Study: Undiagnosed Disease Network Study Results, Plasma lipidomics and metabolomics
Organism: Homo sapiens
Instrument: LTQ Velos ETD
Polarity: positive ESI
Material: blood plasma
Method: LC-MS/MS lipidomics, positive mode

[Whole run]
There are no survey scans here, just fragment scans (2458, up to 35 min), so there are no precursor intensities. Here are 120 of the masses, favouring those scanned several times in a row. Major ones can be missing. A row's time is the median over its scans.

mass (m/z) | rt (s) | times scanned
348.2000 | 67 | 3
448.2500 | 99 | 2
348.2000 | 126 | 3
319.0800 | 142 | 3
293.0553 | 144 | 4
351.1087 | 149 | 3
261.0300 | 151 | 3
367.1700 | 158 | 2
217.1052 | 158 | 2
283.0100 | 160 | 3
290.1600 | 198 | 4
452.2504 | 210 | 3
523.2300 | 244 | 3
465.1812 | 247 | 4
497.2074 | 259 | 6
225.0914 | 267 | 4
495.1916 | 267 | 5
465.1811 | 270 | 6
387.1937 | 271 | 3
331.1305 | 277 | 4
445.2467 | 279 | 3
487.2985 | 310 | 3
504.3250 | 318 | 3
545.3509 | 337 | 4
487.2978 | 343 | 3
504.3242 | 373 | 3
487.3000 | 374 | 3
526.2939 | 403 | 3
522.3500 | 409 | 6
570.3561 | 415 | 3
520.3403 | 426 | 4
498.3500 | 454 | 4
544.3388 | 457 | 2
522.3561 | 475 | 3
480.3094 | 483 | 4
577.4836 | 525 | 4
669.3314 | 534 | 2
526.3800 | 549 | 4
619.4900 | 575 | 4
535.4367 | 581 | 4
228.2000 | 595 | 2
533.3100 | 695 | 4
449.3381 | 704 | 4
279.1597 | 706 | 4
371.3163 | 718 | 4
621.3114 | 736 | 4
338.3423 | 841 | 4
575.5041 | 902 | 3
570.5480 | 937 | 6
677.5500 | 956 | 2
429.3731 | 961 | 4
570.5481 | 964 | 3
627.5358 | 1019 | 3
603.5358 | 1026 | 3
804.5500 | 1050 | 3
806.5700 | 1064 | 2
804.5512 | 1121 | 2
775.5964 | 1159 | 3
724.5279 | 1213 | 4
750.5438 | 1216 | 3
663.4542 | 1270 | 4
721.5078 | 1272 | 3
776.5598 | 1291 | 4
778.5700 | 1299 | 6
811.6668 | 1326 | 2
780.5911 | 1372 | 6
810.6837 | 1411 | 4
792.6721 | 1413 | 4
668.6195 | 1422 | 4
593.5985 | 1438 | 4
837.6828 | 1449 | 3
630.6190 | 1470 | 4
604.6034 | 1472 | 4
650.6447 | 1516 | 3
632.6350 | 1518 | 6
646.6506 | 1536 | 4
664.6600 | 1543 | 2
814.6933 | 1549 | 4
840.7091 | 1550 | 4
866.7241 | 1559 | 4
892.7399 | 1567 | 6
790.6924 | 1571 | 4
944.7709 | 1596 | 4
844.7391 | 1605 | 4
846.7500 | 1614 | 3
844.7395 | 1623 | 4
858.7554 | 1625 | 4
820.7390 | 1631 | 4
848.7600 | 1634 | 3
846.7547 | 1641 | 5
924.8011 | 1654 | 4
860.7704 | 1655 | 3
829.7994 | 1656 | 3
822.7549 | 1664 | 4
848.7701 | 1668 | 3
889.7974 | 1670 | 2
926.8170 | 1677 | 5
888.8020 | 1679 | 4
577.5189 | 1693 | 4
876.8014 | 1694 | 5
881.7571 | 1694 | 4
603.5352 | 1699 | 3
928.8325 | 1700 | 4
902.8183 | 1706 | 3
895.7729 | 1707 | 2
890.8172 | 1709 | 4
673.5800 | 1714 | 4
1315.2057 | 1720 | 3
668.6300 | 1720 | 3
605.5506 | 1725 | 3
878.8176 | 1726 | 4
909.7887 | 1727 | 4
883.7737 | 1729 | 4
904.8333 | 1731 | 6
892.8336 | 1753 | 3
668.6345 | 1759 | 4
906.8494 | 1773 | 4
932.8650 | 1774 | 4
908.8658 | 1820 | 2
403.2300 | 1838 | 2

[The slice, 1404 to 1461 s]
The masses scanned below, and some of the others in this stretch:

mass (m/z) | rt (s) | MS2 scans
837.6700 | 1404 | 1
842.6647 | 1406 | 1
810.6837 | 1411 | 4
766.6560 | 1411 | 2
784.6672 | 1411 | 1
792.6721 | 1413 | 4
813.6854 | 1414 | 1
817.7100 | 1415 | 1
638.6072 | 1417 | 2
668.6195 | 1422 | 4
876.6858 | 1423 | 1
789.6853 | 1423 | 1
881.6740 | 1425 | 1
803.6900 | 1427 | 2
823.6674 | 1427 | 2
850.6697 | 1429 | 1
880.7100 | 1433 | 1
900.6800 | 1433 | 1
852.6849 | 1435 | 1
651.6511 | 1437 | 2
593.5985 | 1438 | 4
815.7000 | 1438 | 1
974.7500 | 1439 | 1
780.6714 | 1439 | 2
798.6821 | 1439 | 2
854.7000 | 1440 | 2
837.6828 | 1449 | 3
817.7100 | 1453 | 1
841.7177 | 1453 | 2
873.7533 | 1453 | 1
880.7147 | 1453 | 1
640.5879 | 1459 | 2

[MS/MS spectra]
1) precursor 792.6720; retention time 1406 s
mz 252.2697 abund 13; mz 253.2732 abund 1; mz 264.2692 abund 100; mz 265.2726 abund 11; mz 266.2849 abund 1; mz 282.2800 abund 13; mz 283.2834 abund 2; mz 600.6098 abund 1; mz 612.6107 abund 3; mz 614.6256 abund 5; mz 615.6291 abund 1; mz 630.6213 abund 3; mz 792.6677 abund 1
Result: Probably HexCer 42:2;O2, C48H91NO8, as [M+H-H2O]+.
Annotated peaks:
  m/z 252.2697 C17H34N+
  m/z 264.2692 C18H34N+
  m/z 282.2800 C18H36NO+
  m/z 614.6256 C42H80NO+
  m/z 792.6677 C48H90NO7+ precursor

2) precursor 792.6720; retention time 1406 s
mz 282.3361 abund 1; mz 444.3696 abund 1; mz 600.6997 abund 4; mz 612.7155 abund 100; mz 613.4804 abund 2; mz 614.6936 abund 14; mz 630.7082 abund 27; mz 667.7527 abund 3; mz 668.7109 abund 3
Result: Ion formula C48H90NO7+; adduct and structure open. This scan alone may not settle the call. Much of the strong signal is not assigned to this ion.

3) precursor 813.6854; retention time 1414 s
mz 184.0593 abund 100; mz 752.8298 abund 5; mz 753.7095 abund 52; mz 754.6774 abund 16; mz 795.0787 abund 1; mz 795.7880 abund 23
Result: Tentative composition C47H94N2O6P+. This scan alone may not settle the call.

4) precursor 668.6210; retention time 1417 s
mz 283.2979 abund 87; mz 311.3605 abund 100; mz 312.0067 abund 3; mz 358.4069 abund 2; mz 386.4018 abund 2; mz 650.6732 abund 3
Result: Ion formula C41H82NO5+; adduct and structure open. This scan alone may not settle the call.

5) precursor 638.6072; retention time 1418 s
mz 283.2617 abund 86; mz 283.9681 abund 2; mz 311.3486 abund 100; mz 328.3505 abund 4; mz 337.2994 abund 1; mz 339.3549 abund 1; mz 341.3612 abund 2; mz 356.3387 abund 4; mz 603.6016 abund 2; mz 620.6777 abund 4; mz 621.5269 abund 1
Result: Tentative composition C40H80NO4+.

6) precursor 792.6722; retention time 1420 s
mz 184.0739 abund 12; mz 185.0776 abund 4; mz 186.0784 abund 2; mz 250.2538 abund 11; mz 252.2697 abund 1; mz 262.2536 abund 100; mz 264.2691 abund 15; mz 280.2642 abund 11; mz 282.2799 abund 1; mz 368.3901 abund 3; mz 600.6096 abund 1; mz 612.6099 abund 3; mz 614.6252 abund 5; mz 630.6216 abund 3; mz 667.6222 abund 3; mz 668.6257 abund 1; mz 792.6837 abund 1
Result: Tentatively the lipid HexCer 42:2;O2 (C48H91NO8, [M+H-H2O]+).
Annotated peaks:
  m/z 250.2538 C17H32N+
  m/z 262.2536 C18H32N+
  m/z 264.2691 C18H34N+
  m/z 280.2642 C18H34NO+
  m/z 614.6252 C42H80NO+

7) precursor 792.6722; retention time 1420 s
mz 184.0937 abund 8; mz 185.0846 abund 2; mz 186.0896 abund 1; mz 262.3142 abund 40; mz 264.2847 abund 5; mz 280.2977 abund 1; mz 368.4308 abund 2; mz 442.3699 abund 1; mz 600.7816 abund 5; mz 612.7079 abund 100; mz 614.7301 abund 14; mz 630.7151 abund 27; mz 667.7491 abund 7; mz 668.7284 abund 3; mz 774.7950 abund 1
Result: Ion formula C48H90NO7+; adduct and structure open. This scan alone may not settle the call. Much of the strong signal is not assigned to this ion.

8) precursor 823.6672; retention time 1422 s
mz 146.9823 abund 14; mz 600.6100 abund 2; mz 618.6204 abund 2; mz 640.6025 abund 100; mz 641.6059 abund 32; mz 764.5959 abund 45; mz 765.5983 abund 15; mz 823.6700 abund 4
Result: Likely formula C46H93N2O6P ([M+Na]+, ion C46H93N2NaO6P+). Class: Sphingolipids.
Annotated peaks:
  m/z 146.9823 C2H5NaO4P+
  m/z 764.5959 C43H84NNaO6P+ (C3H9N lost)
  m/z 823.6700 C46H93N2NaO6P+ precursor

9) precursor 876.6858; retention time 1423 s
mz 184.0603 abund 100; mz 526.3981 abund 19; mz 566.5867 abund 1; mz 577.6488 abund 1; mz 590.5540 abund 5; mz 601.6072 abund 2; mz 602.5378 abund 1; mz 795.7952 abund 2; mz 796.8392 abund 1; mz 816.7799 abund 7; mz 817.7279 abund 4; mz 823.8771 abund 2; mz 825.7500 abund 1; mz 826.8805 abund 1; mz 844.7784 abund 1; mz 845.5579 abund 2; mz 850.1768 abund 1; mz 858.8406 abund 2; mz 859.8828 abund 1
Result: Probably PC O-44:6, C52H94NO7P, as [M+H]+. This scan alone may not settle the call.
Annotated peaks:
  m/z 184.0603 C8H10NO4+
  m/z 590.5540 C38H72NO3+

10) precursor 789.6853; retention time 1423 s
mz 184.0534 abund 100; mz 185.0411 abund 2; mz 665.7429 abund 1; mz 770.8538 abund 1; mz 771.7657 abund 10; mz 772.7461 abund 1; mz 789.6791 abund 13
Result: Tentatively the lipid PE-Cer 43:0;O2 (C45H93N2O6P, [M+H]+). This scan alone may not settle the call.

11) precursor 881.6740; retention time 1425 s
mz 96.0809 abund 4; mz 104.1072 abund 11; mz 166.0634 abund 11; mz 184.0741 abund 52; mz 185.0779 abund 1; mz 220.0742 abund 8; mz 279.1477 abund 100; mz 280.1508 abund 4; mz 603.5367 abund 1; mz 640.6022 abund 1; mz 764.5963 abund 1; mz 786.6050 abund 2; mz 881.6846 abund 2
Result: Likely formula C50H90NO8P ([M+NH4]+, ion C50H94N2O8P+). This scan alone may not settle the call.
Annotated peaks:
  m/z 96.0809 C6H10N+
  m/z 104.1072 C5H14NO+
  m/z 166.0634 C5H13NO3P+
  m/z 184.0741 C5H15NO4P+
  m/z 220.0742 C8H15NO4P+
  m/z 279.1477 C11H24N2O4P+
  m/z 881.6846 C50H94N2O8P+ precursor

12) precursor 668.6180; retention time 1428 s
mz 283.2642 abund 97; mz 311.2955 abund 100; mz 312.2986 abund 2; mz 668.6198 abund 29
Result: Tentative composition C41H82NO5+.
Annotated peaks:
  m/z 283.2642 C18H35O2+
  m/z 311.2955 C20H39O2+
  m/z 668.6198 C41H82NO5+ precursor

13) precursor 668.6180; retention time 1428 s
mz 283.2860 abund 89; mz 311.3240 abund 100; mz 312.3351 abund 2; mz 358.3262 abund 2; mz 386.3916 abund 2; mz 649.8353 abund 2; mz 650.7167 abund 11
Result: Ion formula C41H82NO5+; adduct and structure open. This scan alone may not settle the call.

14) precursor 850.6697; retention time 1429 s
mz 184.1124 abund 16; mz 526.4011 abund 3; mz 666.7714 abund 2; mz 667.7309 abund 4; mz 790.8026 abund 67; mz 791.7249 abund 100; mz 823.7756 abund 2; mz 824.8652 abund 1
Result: Tentative composition C50H93NO7P+. This scan alone may not settle the call. Much of the strong signal is not assigned to this ion.

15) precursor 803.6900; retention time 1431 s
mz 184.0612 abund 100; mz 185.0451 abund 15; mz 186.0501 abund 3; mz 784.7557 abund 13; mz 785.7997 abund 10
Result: Tentative composition C46H94N2O6P+. The selected precursor is its M+2 isotope peak.

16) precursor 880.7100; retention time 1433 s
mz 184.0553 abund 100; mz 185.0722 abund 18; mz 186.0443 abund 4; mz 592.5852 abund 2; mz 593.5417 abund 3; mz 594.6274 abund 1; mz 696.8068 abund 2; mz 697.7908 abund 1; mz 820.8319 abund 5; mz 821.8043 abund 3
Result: Tentative composition C52H97NO7P+. The selected precursor is its M+2 isotope peak.

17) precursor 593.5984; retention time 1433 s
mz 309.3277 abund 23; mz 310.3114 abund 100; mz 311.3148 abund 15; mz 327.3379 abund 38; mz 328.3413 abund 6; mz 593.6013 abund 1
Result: Likely CCCCCCCCCCCCCCCCCC(=O)NCCNC(=O)CCCCCCCCCCCCCCCCC or a close isomer (C38H76N2O2, [M+H]+). Class: Fatty Acyls.
Annotated peaks:
  m/z 309.3277 C20H41N2+
  m/z 310.3114 C20H40NO+
  m/z 327.3379 C20H43N2O+
  m/z 593.6013 C38H77N2O2+ precursor

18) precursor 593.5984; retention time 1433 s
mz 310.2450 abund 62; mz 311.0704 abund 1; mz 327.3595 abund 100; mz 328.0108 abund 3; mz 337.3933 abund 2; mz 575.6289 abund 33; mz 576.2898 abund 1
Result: Tentative composition C38H77N2O2+. This scan alone may not settle the call.

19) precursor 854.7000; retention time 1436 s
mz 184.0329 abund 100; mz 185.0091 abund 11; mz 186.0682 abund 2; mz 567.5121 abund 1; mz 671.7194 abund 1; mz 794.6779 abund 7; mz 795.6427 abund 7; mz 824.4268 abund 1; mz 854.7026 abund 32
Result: Tentative composition C50H97NO7P+. This scan alone may not settle the call.

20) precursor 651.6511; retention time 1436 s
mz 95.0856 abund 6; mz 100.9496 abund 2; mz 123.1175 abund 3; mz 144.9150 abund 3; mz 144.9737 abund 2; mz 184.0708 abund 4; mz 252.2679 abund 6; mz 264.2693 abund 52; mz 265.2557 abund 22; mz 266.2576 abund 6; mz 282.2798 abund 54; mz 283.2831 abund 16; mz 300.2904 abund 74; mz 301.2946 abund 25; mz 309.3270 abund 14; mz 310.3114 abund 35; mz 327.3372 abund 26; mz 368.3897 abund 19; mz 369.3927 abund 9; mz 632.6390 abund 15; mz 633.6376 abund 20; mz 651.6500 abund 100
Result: Likely inorganic or metal-containing ion. This scan alone may not settle the call.

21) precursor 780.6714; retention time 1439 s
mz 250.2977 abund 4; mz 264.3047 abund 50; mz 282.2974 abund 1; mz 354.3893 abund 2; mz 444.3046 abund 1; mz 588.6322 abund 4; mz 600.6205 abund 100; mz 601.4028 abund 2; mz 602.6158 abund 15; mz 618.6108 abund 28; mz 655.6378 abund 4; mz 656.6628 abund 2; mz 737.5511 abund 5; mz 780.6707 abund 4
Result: Likely formula C47H91NO8 ([M+H-H2O]+, ion C47H90NO7+). Class: Sphingolipids. This scan alone may not settle the call.
Annotated peaks:
  m/z 618.6108 C45H78+•
  m/z 780.6707 C47H90NO7+ precursor

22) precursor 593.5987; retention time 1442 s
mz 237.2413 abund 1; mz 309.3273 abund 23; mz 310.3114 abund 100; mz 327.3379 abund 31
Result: Likely CCCCCCCCCCCCCCCCCC(=O)NCCNC(=O)CCCCCCCCCCCCCCCCC or a close isomer (C38H76N2O2, [M+H]+). Class: Fatty Acyls.
Annotated peaks:
  m/z 309.3273 C20H41N2+
  m/z 310.3114 C20H40NO+
  m/z 327.3379 C20H43N2O+

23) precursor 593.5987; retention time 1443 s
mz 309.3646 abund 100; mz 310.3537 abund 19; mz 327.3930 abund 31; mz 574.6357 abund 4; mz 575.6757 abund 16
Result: Tentative composition C38H77N2O2+. This scan alone may not settle the call. Much of the strong signal is not assigned to this ion.

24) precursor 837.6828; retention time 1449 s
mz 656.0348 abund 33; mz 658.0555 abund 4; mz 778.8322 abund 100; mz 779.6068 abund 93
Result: Tentative composition C47H95N2NaO6P+. Much of the strong signal is not assigned to this ion.

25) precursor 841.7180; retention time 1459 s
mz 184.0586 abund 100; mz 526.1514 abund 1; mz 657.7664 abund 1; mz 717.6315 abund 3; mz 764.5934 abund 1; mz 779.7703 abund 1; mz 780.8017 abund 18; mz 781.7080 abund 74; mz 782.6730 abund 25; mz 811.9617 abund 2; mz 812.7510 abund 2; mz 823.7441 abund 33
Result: Ion formula C49H98N2O6P+; adduct and structure open. This scan alone may not settle the call.

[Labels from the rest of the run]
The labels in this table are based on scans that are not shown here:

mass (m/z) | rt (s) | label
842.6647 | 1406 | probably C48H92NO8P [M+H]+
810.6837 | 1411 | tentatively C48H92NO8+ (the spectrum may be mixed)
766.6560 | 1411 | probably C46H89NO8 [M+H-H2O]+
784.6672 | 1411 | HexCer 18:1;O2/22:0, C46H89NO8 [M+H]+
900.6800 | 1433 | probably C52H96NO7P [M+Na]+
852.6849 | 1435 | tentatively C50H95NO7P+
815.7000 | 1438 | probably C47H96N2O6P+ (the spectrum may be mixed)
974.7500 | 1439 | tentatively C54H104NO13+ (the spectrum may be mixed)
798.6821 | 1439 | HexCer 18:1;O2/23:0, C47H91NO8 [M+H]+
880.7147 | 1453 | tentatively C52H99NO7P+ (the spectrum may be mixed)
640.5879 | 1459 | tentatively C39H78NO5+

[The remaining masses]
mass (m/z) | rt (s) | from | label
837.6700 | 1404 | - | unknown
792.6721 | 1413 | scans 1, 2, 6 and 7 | likely HexCer 42:2;O2, C48H91NO8 [M+H-H2O]+
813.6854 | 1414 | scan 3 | tentatively C47H94N2O6P+
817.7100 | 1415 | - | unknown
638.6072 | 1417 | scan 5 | tentatively C40H80NO4+
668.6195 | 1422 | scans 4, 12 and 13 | probably C41H82NO5+
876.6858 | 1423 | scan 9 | likely PC O-44:6, C52H94NO7P [M+H]+
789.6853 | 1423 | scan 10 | tentatively PE-Cer 43:0;O2, C45H93N2O6P [M+H]+
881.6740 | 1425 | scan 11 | probably C50H90NO8P [M+NH4]+
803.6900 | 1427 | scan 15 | perhaps an isotope peak of C46H94N2O6P+
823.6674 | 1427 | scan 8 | probably C46H93N2O6P [M+Na]+
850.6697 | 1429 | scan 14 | tentatively C50H93NO7P+ (the spectrum may be mixed)
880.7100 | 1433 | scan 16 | perhaps an isotope peak of C52H97NO7P+
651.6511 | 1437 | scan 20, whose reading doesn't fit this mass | unknown
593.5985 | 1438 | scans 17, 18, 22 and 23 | likely CCCCCCCCCCCCCCCCCC(=O)NCCNC(=O)CCCCCCCCCCCCCCCCC or an isomer, C38H76N2O2 [M+H]+, usually a lab contaminant
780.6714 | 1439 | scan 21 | probably C47H91NO8 [M+H-H2O]+
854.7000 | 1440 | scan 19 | tentatively C50H97NO7P+
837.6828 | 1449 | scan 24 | tentatively C47H95N2NaO6P+ (the spectrum may be mixed)
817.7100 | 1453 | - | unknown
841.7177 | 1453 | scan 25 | probably C49H98N2O6P+
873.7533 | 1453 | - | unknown